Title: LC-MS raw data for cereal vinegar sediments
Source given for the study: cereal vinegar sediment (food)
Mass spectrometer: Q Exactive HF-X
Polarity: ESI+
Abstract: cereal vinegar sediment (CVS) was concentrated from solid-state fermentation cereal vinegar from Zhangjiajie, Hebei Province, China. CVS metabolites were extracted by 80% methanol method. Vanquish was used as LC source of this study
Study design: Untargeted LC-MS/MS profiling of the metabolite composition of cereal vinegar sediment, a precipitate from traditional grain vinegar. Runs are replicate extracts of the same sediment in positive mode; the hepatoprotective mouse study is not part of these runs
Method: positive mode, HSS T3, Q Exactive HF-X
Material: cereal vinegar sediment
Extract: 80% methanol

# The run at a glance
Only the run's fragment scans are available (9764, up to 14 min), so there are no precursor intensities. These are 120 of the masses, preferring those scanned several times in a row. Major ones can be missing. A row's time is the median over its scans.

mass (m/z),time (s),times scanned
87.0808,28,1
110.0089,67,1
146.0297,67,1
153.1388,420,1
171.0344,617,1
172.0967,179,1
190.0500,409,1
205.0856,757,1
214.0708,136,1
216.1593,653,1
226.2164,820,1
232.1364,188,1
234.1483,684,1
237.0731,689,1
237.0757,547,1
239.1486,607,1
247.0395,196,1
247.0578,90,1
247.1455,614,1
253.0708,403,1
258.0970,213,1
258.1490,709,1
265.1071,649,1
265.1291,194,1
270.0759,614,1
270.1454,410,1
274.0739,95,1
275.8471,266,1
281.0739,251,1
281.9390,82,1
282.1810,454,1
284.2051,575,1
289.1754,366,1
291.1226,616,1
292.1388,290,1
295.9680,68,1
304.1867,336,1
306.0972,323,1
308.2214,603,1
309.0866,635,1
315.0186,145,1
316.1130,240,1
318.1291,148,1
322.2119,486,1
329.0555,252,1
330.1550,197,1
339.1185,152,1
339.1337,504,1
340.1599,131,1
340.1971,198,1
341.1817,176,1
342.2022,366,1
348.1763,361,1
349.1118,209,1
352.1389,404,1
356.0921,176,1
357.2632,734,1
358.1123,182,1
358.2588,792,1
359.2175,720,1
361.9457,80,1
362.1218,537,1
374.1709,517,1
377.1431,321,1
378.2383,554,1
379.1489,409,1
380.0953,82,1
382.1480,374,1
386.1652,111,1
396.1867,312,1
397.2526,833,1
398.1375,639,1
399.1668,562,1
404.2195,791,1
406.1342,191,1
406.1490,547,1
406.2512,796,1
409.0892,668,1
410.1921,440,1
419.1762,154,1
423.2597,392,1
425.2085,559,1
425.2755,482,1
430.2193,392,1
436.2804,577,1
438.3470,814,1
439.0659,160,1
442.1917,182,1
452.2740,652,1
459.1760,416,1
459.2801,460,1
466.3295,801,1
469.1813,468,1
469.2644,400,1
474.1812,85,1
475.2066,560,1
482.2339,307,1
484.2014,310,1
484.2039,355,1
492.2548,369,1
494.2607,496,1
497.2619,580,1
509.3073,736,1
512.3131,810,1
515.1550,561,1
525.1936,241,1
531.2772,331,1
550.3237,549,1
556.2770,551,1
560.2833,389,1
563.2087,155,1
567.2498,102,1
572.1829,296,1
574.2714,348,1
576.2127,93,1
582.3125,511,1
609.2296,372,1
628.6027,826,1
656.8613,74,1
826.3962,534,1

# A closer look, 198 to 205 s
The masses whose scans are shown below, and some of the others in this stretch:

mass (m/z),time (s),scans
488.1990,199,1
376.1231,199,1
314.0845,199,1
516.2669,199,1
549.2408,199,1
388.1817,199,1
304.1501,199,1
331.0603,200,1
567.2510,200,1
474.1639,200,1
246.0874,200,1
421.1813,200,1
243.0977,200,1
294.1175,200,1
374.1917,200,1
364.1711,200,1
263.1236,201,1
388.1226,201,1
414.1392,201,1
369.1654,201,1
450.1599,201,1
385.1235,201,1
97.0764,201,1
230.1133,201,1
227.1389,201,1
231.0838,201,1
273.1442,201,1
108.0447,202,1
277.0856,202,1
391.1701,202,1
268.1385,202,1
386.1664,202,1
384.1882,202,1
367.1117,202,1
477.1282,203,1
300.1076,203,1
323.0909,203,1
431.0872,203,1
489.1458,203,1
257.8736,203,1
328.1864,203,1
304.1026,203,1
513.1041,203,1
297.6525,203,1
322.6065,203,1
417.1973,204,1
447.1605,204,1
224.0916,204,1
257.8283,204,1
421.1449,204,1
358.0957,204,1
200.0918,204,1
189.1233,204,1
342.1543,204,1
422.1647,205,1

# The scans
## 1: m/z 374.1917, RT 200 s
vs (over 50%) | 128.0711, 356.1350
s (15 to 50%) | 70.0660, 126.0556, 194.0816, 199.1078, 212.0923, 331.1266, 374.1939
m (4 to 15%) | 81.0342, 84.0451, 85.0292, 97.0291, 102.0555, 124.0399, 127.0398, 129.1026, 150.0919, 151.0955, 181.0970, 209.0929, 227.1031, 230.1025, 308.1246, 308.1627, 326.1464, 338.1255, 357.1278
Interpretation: Ion formula probably C16H28N3O7+. This ion alone may not settle the call. Confidence 0.77.
Annotated peaks: 70.0660 C4H8N+; 81.0342 C5H5O+; 84.0451 C4H6NO+; 85.0292 C4H5O2+; 97.0291 C5H5O2+; 102.0555 C4H8NO2+; 124.0399 C6H6NO2+; 126.0556 C6H8NO2+; 127.0398 C6H7O3+; 128.0711 C6H10NO2+; 129.1026 C6H13N2O+; 150.0919 C9H12NO+; 181.0970 C9H13N2O2+ loss of C7H15NO5; 194.0816 C10H12NO3+ loss of C6H16N2O4; 199.1078 C9H15N2O3+ loss of C7H13NO4; 209.0929 C10H13N2O3+ loss of C6H15NO4; 212.0923 C10H14NO4+ loss of C6H14N2O3; 227.1031 C10H15N2O4+ loss of C6H13NO3; 230.1025 C10H16NO5+ loss of C6H12N2O2; 308.1246 C14H18N3O5+; 308.1627 C15H22N3O4+; 374.1939 C16H28N3O7+ (precursor)

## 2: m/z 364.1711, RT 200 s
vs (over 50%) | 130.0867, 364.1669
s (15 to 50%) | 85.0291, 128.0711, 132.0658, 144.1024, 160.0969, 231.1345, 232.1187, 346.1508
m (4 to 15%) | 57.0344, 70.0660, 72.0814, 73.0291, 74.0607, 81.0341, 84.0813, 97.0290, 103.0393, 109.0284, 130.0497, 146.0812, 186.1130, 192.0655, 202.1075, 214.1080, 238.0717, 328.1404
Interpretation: Small ions: 144.1024 C7H14NO2+, 132.0658 C5H10NO3+, 130.0867 C6H12NO2+, 128.0711 C6H10NO2+, 103.0393 C4H7O3+, 97.0290 C5H5O2+, 85.0291 C4H5O2+, 84.0813 C5H10N+, 81.0341 C5H5O+, 74.0607 C3H8NO+, 73.0291 C3H5O2+, 72.0814 C4H10N+, 70.0660 C4H8N+. Possible markers: 70.0660 (proline immonium).

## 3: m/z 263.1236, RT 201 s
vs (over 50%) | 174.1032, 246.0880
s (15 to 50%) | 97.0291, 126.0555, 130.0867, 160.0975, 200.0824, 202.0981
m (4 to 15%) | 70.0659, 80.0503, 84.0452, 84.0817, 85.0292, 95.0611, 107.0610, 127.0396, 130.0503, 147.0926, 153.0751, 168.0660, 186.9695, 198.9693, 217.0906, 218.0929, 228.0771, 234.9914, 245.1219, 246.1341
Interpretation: Small ions: 160.0975 C7H14NO3+, 147.0926 C9H11N2+, 130.0867 C6H12NO2+, 130.0503 C5H8NO3+, 127.0396 C6H7O3+, 126.0555 C6H8NO2+, 107.0610 C6H7N2+, 97.0291 C5H5O2+, 95.0611 C5H7N2+, 85.0292 C4H5O2+, 84.0817 C5H10N+, 84.0452 C4H6NO+, 80.0503 C5H6N+, 70.0659 C4H8N+.

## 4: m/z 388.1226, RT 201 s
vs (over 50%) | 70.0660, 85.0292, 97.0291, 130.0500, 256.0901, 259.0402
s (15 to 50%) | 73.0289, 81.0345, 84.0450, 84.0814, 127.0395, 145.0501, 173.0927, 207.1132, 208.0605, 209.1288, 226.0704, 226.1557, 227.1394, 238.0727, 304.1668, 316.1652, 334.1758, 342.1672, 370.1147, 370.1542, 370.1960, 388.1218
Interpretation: Neutral losses: H2O to 370.1147, C6H10O5 to 226.0704, C6H12O6 to 208.0605. Small ions: 173.0927 C7H13N2O3+, 145.0501 C6H9O4+, 130.0500 C5H8NO3+, 127.0395 C6H7O3+, 97.0291 C5H5O2+, 85.0292 C4H5O2+, 84.0814 C5H10N+, 84.0450 C4H6NO+, 73.0289 C3H5O2+, 70.0660 C4H8N+. Possible markers: 84.0814 (lysine or pipecolate immonium), 84.0450 (glutamate or glutamine fragment), 70.0660 (proline immonium).

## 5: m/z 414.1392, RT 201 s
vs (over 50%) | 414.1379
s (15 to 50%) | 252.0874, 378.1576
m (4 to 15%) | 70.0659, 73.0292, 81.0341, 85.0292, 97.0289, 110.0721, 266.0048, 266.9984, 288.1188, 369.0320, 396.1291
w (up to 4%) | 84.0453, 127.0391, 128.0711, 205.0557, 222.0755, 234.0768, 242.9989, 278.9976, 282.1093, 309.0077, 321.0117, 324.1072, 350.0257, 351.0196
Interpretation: Neutral losses: C6H10O5 to 252.0874, C6H12O6 to 234.0768. Small ions: 128.0711 C6H10NO2+, 110.0721 C5H8N3+, 97.0289 C5H5O2+, 85.0292 C4H5O2+, 84.0453 C4H6NO+, 81.0341 C5H5O+, 73.0292 C3H5O2+, 70.0659 C4H8N+. Possible markers: 110.0721 (histidine immonium), 70.0659 (proline immonium).

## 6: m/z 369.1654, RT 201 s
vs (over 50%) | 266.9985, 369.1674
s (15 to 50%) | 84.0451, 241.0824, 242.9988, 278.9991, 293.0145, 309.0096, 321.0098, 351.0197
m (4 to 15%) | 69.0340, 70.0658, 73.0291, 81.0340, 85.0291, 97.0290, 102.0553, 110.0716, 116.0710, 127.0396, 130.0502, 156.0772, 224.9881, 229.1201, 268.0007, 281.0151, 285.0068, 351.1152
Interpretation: Ion formula probably C17H25N2O7+. This ion alone may not settle the call.

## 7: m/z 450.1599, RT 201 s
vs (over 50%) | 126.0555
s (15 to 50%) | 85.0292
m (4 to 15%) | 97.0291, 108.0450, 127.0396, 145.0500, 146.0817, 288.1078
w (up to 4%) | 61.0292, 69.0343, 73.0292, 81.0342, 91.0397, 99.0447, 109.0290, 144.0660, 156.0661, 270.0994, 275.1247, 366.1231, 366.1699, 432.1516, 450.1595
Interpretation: Ion formula C18H28NO12+; adduct and structure open. Confidence 0.98.
Annotated peaks: 85.0292 C4H5O2+; 97.0291 C5H5O2+; 108.0450 C6H6NO+; 126.0555 C6H8NO2+; 127.0396 C6H7O3+; 145.0500 C6H9O4+; 146.0817 C6H12NO3+; 450.1595 C18H28NO12+ (precursor)

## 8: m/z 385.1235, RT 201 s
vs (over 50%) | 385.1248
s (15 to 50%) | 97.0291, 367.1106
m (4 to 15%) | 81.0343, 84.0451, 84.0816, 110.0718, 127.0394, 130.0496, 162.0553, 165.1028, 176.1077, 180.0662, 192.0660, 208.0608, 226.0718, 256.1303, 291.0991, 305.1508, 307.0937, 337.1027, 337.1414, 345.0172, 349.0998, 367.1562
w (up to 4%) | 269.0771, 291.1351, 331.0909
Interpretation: Small ions: 165.1028 C9H13N2O+, 127.0394 C6H7O3+, 110.0718 C5H8N3+, 97.0291 C5H5O2+, 84.0816 C5H10N+, 84.0451 C4H6NO+, 81.0343 C5H5O+. Possible markers: 84.0816 (lysine or pipecolate immonium), 84.0451 (glutamate or glutamine fragment).

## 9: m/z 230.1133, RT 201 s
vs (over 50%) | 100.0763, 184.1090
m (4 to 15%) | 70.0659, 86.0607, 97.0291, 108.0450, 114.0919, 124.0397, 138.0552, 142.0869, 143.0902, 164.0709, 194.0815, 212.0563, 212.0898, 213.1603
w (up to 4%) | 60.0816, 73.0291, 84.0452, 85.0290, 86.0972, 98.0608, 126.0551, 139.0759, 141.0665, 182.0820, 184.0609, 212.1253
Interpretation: Ion formula C9H16N3O4+; adduct and structure open. Confidence 0.96.
Annotated peaks: 70.0659 C4H8N+ loss of C5H8N2O4; 86.0607 C4H8NO+ loss of C5H8N2O3; 97.0291 C5H5O2+ loss of C4H11N3O2; 100.0763 C5H10NO+ loss of C4H6N2O3; 108.0450 C6H6NO+ loss of C3H10N2O3; 114.0919 C6H12NO+ loss of C3H4N2O3; 124.0397 C6H6NO2+ loss of C3H10N2O2; 138.0552 C7H8NO2+ loss of C2H8N2O2; 142.0869 C7H12NO2+ loss of C2H4N2O2; 184.1090 C8H14N3O2+ loss of CH2O2

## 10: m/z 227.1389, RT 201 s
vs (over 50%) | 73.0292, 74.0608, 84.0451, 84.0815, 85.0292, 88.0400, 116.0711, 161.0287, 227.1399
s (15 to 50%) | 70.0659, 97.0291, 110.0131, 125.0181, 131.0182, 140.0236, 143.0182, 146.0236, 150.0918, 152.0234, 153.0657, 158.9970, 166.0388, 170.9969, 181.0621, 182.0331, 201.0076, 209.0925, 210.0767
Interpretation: Ion formula C11H19N2O3+; adduct and structure open.

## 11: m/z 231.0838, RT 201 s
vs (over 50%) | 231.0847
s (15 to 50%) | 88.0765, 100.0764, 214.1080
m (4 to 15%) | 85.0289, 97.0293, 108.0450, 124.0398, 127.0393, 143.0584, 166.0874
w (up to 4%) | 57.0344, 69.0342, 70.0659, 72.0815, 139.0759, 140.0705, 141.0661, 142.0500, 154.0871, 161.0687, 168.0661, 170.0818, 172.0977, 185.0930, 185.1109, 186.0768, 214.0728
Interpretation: Ion formula probably C8H16NaO6+. This ion alone may not settle the call. Much of the strong signal is not assigned to this ion.

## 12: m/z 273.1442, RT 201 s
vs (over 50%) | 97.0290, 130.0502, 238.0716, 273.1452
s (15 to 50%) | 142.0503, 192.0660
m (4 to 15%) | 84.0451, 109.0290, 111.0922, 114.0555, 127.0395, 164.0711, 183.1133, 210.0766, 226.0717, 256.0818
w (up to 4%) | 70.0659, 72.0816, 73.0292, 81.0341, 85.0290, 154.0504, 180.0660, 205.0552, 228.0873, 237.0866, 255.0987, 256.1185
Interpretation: Ion formula C12H21N2O5+; adduct and structure open. This ion alone may not settle the call. Confidence 0.92.
Annotated peaks: 84.0451 C4H6NO+ loss of C8H15NO4; 97.0290 C5H5O2+ loss of C7H16N2O3; 109.0290 C6H5O2+ loss of C6H16N2O3; 111.0922 C6H11N2+ loss of C6H10O5; 114.0555 C5H8NO2+ loss of C7H13NO3; 127.0395 C6H7O3+ loss of C6H14N2O2; 130.0502 C5H8NO3+ loss of C7H13NO2; 142.0503 C6H8NO3+ loss of C6H13NO2; 154.0504 C7H8NO3+ loss of C5H13NO2; 164.0711 C9H10NO2+; 183.1133 C9H15N2O2+ loss of C3H6O3; 192.0660 C10H10NO3+; 210.0766 C10H12NO4+; 273.1452 C12H21N2O5+ (precursor)

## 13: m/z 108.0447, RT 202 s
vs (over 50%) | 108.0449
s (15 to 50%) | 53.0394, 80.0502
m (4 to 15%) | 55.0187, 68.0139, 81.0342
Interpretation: Ion formula probably C6H6NO+. Confidence 0.86.
Ranked candidates for C6H7NO2 [M+H-H2O]+: 3-amino-4-hydroxycyclohexa-2,5-dien-1-one, NC1=CC(=O)C=CC1O, p=0.17; 6-(hydroxymethyl)pyridin-3-ol, OCc1ccc(O)cn1, p=0.07; 2-(hydroxymethyl)-3H-pyridin-4-one, O=C1C=CN=C(CO)C1, p=0.05; something else, p=0.71
Annotated peaks: 53.0394 C4H5+ loss of C2HNO; 55.0187 C3H3O+ loss of C3H3N; 68.0139 C3H2NO+ loss of C3H4; 80.0502 C5H6N+ loss of CO; 81.0342 C5H5O+ loss of HCN; 108.0449 C6H6NO+ (precursor)

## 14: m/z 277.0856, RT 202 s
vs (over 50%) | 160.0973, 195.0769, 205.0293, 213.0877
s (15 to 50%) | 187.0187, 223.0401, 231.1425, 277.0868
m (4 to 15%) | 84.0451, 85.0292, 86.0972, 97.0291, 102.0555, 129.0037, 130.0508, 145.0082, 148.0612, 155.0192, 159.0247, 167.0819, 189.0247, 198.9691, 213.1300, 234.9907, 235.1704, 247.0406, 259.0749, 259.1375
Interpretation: Ion formula probably C10H17N2O5S+. Confidence 0.53.
Annotated peaks: 84.0451 C4H6NO+ loss of C6H11NO4S; 85.0292 C4H5O2+ loss of C6H12N2O3S; 86.0972 C5H12N+ loss of C5H5NO5S; 97.0291 C5H5O2+ loss of C5H12N2O3S; 102.0555 C4H8NO2+ loss of C6H9NO3S; 130.0508 C5H8NO3+ loss of C5H9NO2S; 145.0082 C4H5N2O2S+ loss of C6H12O3; 148.0612 C5H10NO4+ loss of C5H7NOS; 160.0973 C7H14NO3+ loss of C3H3NO2S; 167.0819 C8H11N2O2+ loss of C2H6O3S; 187.0187 C6H7N2O3S+ loss of C4H10O2; 195.0769 C9H11N2O3+; 205.0293 C6H9N2O4S+ loss of C4H8O; 213.0877 C9H13N2O4+ loss of CH4OS; 223.0401 C6H11N2O5S+ loss of C4H6; 277.0868 C10H17N2O5S+ (precursor)

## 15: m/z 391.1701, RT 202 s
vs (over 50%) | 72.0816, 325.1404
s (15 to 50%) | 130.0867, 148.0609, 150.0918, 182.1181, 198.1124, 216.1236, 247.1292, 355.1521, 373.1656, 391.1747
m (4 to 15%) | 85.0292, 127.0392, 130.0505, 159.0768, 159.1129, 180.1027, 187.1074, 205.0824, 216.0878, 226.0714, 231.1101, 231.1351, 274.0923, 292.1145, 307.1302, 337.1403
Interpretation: Tentative formulas, best first: C16H27N2O9+, score 0.26. Small ions: 159.0768 C6H11N2O3+, 150.0918 C9H12NO+, 130.0867 C6H12NO2+, 130.0505 C5H8NO3+, 127.0392 C6H7O3+, 85.0292 C4H5O2+, 72.0816 C4H10N+.

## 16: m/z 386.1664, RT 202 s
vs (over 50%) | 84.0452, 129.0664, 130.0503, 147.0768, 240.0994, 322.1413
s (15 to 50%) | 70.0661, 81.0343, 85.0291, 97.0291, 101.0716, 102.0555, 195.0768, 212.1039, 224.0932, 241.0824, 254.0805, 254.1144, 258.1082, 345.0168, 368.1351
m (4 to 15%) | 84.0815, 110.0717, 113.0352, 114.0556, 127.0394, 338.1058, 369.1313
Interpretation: C15H24N5O7+; most likely C15H23N5O7 as [M+H]+. No structure assigned. Confidence 0.84.
Annotated peaks: 70.0661 C4H8N+; 81.0343 C5H5O+; 84.0452 C4H6NO+; 84.0815 C5H10N+; 85.0291 C4H5O2+; 97.0291 C5H5O2+; 101.0716 C4H9N2O+; 102.0555 C4H8NO2+; 110.0717 C5H8N3+; 113.0352 C4H5N2O2+; 114.0556 C5H8NO2+; 127.0394 C6H7O3+; 129.0664 C5H9N2O2+; 130.0503 C5H8NO3+; 147.0768 C5H11N2O3+; 195.0768 C9H11N2O3+ loss of C6H13N3O4; 212.1039 C9H14N3O3+ loss of C6H10N2O4; 240.0994 C10H14N3O4+ loss of C5H10N2O3; 241.0824 C10H13N2O5+ loss of C5H11N3O2; 254.1144 C11H16N3O4+ loss of C4H8N2O3; 368.1351 C15H20N4O7+•

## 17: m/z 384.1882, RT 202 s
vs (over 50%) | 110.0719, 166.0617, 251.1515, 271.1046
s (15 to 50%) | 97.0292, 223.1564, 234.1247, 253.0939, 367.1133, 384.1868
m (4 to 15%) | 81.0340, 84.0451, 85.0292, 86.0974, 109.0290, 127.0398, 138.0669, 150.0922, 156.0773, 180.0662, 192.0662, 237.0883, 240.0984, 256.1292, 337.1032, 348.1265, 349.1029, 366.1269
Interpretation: Ion formula probably C16H26N5O6+. Confidence 0.56.
Annotated peaks: 81.0340 C5H5O+; 84.0451 C4H6NO+; 85.0292 C4H5O2+; 86.0974 C5H12N+; 97.0292 C5H5O2+; 109.0290 C6H5O2+; 110.0719 C5H8N3+; 127.0398 C6H7O3+; 138.0669 C6H8N3O+; 150.0922 C9H12NO+; 156.0773 C6H10N3O2+; 166.0617 C7H8N3O2+; 180.0662 C9H10NO3+; 192.0662 C10H10NO3+ loss of C6H16N4O3; 223.1564 C11H19N4O+ loss of C5H7NO5; 234.1247 C12H16N3O2+ loss of C4H10N2O4; 237.0883 C11H13N2O4+ loss of C5H13N3O2; 240.0984 C10H14N3O4+ loss of C6H12N2O2; 251.1515 C12H19N4O2+ loss of C4H7NO4; 253.0939 C10H13N4O4+ loss of C6H13NO2; 271.1046 C10H15N4O5+ loss of C6H11NO; 384.1868 C16H26N5O6+ (precursor)

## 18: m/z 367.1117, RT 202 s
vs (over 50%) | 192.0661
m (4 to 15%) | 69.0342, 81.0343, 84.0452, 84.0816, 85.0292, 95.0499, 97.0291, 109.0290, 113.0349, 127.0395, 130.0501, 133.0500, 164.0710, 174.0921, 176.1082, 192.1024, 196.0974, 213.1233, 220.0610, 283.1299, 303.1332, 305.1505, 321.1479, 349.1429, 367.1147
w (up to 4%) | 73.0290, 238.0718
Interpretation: Small ions: 130.0501 C5H8NO3+, 127.0395 C6H7O3+, 109.0290 C6H5O2+, 97.0291 C5H5O2+, 95.0499 C6H7O+, 85.0292 C4H5O2+, 84.0816 C5H10N+, 84.0452 C4H6NO+, 81.0343 C5H5O+, 69.0342 C4H5O+.

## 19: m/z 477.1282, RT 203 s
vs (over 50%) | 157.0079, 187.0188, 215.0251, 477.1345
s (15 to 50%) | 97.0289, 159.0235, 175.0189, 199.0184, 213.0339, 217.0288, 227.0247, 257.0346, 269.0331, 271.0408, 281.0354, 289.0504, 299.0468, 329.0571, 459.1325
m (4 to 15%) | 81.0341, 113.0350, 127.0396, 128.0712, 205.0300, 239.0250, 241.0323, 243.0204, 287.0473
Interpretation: Small ions: 128.0712 C6H10NO2+, 127.0396 C6H7O3+, 113.0350 C4H5N2O2+, 97.0289 C5H5O2+, 81.0341 C5H5O+.

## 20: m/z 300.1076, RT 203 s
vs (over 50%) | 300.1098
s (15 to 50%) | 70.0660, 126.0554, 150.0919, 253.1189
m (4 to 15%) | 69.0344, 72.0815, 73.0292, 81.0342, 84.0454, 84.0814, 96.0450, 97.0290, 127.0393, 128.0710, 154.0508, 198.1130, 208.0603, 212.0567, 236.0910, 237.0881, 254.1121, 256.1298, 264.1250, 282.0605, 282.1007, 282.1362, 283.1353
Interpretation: Ion formula probably C13H18NO7+. Confidence 0.82.
Annotated peaks: 69.0344 C4H5O+; 70.0660 C4H8N+; 72.0815 C4H10N+; 73.0292 C3H5O2+; 81.0342 C5H5O+; 84.0454 C4H6NO+; 84.0814 C5H10N+; 96.0450 C5H6NO+; 97.0290 C5H5O2+; 126.0554 C6H8NO2+ loss of C7H10O5; 127.0393 C6H7O3+ loss of C7H11NO4; 128.0710 C6H10NO2+ loss of C7H8O5; 150.0919 C9H12NO+ loss of C4H6O6; 154.0508 C7H8NO3+ loss of C6H10O4; 198.1130 C10H16NO3+ loss of C3H2O4; 212.0567 C9H10NO5+ loss of C4H8O2; 300.1098 C13H18NO7+ (precursor)

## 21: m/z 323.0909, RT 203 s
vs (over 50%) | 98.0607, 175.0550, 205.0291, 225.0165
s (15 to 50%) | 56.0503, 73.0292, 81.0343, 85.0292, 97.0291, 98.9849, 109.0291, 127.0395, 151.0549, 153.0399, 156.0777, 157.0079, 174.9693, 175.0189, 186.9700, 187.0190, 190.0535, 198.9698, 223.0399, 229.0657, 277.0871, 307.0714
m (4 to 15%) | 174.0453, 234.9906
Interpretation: Likely metal adduct ion. Confidence 0.55.

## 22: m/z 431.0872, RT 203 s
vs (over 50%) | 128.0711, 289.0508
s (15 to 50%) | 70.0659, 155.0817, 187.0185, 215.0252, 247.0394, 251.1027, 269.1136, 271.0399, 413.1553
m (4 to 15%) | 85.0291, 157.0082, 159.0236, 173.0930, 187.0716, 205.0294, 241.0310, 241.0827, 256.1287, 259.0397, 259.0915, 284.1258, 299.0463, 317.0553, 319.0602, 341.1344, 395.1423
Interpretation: Small ions: 173.0930 C7H13N2O3+, 128.0711 C6H10NO2+, 85.0291 C4H5O2+, 70.0659 C4H8N+. Possible markers: 70.0659 (proline immonium).

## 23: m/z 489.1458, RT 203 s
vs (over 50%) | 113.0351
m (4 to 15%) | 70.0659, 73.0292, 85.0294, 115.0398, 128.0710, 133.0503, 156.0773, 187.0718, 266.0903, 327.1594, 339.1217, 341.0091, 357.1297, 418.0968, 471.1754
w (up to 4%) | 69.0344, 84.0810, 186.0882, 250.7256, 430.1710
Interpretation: Small ions: 156.0773 C6H10N3O2+, 133.0503 C5H9O4+, 113.0351 C4H5N2O2+, 85.0294 C4H5O2+, 73.0292 C3H5O2+, 70.0659 C4H8N+.

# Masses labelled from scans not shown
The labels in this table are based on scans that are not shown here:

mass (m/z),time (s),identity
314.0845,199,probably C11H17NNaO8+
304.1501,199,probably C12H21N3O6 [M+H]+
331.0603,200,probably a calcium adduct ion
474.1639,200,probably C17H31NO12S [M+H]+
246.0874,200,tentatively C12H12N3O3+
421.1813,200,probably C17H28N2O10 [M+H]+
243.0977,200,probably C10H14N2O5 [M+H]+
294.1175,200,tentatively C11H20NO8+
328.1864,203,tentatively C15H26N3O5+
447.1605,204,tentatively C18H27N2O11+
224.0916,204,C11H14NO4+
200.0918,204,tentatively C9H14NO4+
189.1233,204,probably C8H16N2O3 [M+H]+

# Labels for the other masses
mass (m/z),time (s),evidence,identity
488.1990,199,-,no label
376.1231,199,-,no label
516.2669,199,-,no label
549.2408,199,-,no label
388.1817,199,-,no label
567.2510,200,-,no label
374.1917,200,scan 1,tentatively C16H28N3O7+
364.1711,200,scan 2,no label
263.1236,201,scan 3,no label
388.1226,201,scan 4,no label
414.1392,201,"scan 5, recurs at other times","no label (perhaps background, or a peak's tail)"
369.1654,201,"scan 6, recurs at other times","tentatively C17H25N2O7+ (perhaps background, or a peak's tail)"
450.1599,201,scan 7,C18H28NO12+
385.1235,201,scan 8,no label
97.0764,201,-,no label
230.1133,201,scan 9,C9H16N3O4+
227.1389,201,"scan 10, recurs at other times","probably C11H19N2O3+ (perhaps background, or a peak's tail)"
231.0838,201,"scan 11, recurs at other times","tentatively C8H16NaO6+ (the spectrum may be mixed) (perhaps background, or a peak's tail)"
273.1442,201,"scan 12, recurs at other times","probably C12H21N2O5+ (perhaps background, or a peak's tail)"
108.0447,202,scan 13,tentatively C6H6NO+
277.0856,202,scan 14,tentatively C10H17N2O5S+
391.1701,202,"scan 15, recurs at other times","no label (perhaps background, or a peak's tail)"
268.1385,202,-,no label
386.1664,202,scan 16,probably C15H23N5O7 [M+H]+
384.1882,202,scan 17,tentatively C16H26N5O6+
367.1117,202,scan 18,no label
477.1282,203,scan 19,no label
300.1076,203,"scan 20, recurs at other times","tentatively C13H18NO7+ (perhaps background, or a peak's tail)"
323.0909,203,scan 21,probably a metal adduct ion
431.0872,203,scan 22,no label
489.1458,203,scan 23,no label
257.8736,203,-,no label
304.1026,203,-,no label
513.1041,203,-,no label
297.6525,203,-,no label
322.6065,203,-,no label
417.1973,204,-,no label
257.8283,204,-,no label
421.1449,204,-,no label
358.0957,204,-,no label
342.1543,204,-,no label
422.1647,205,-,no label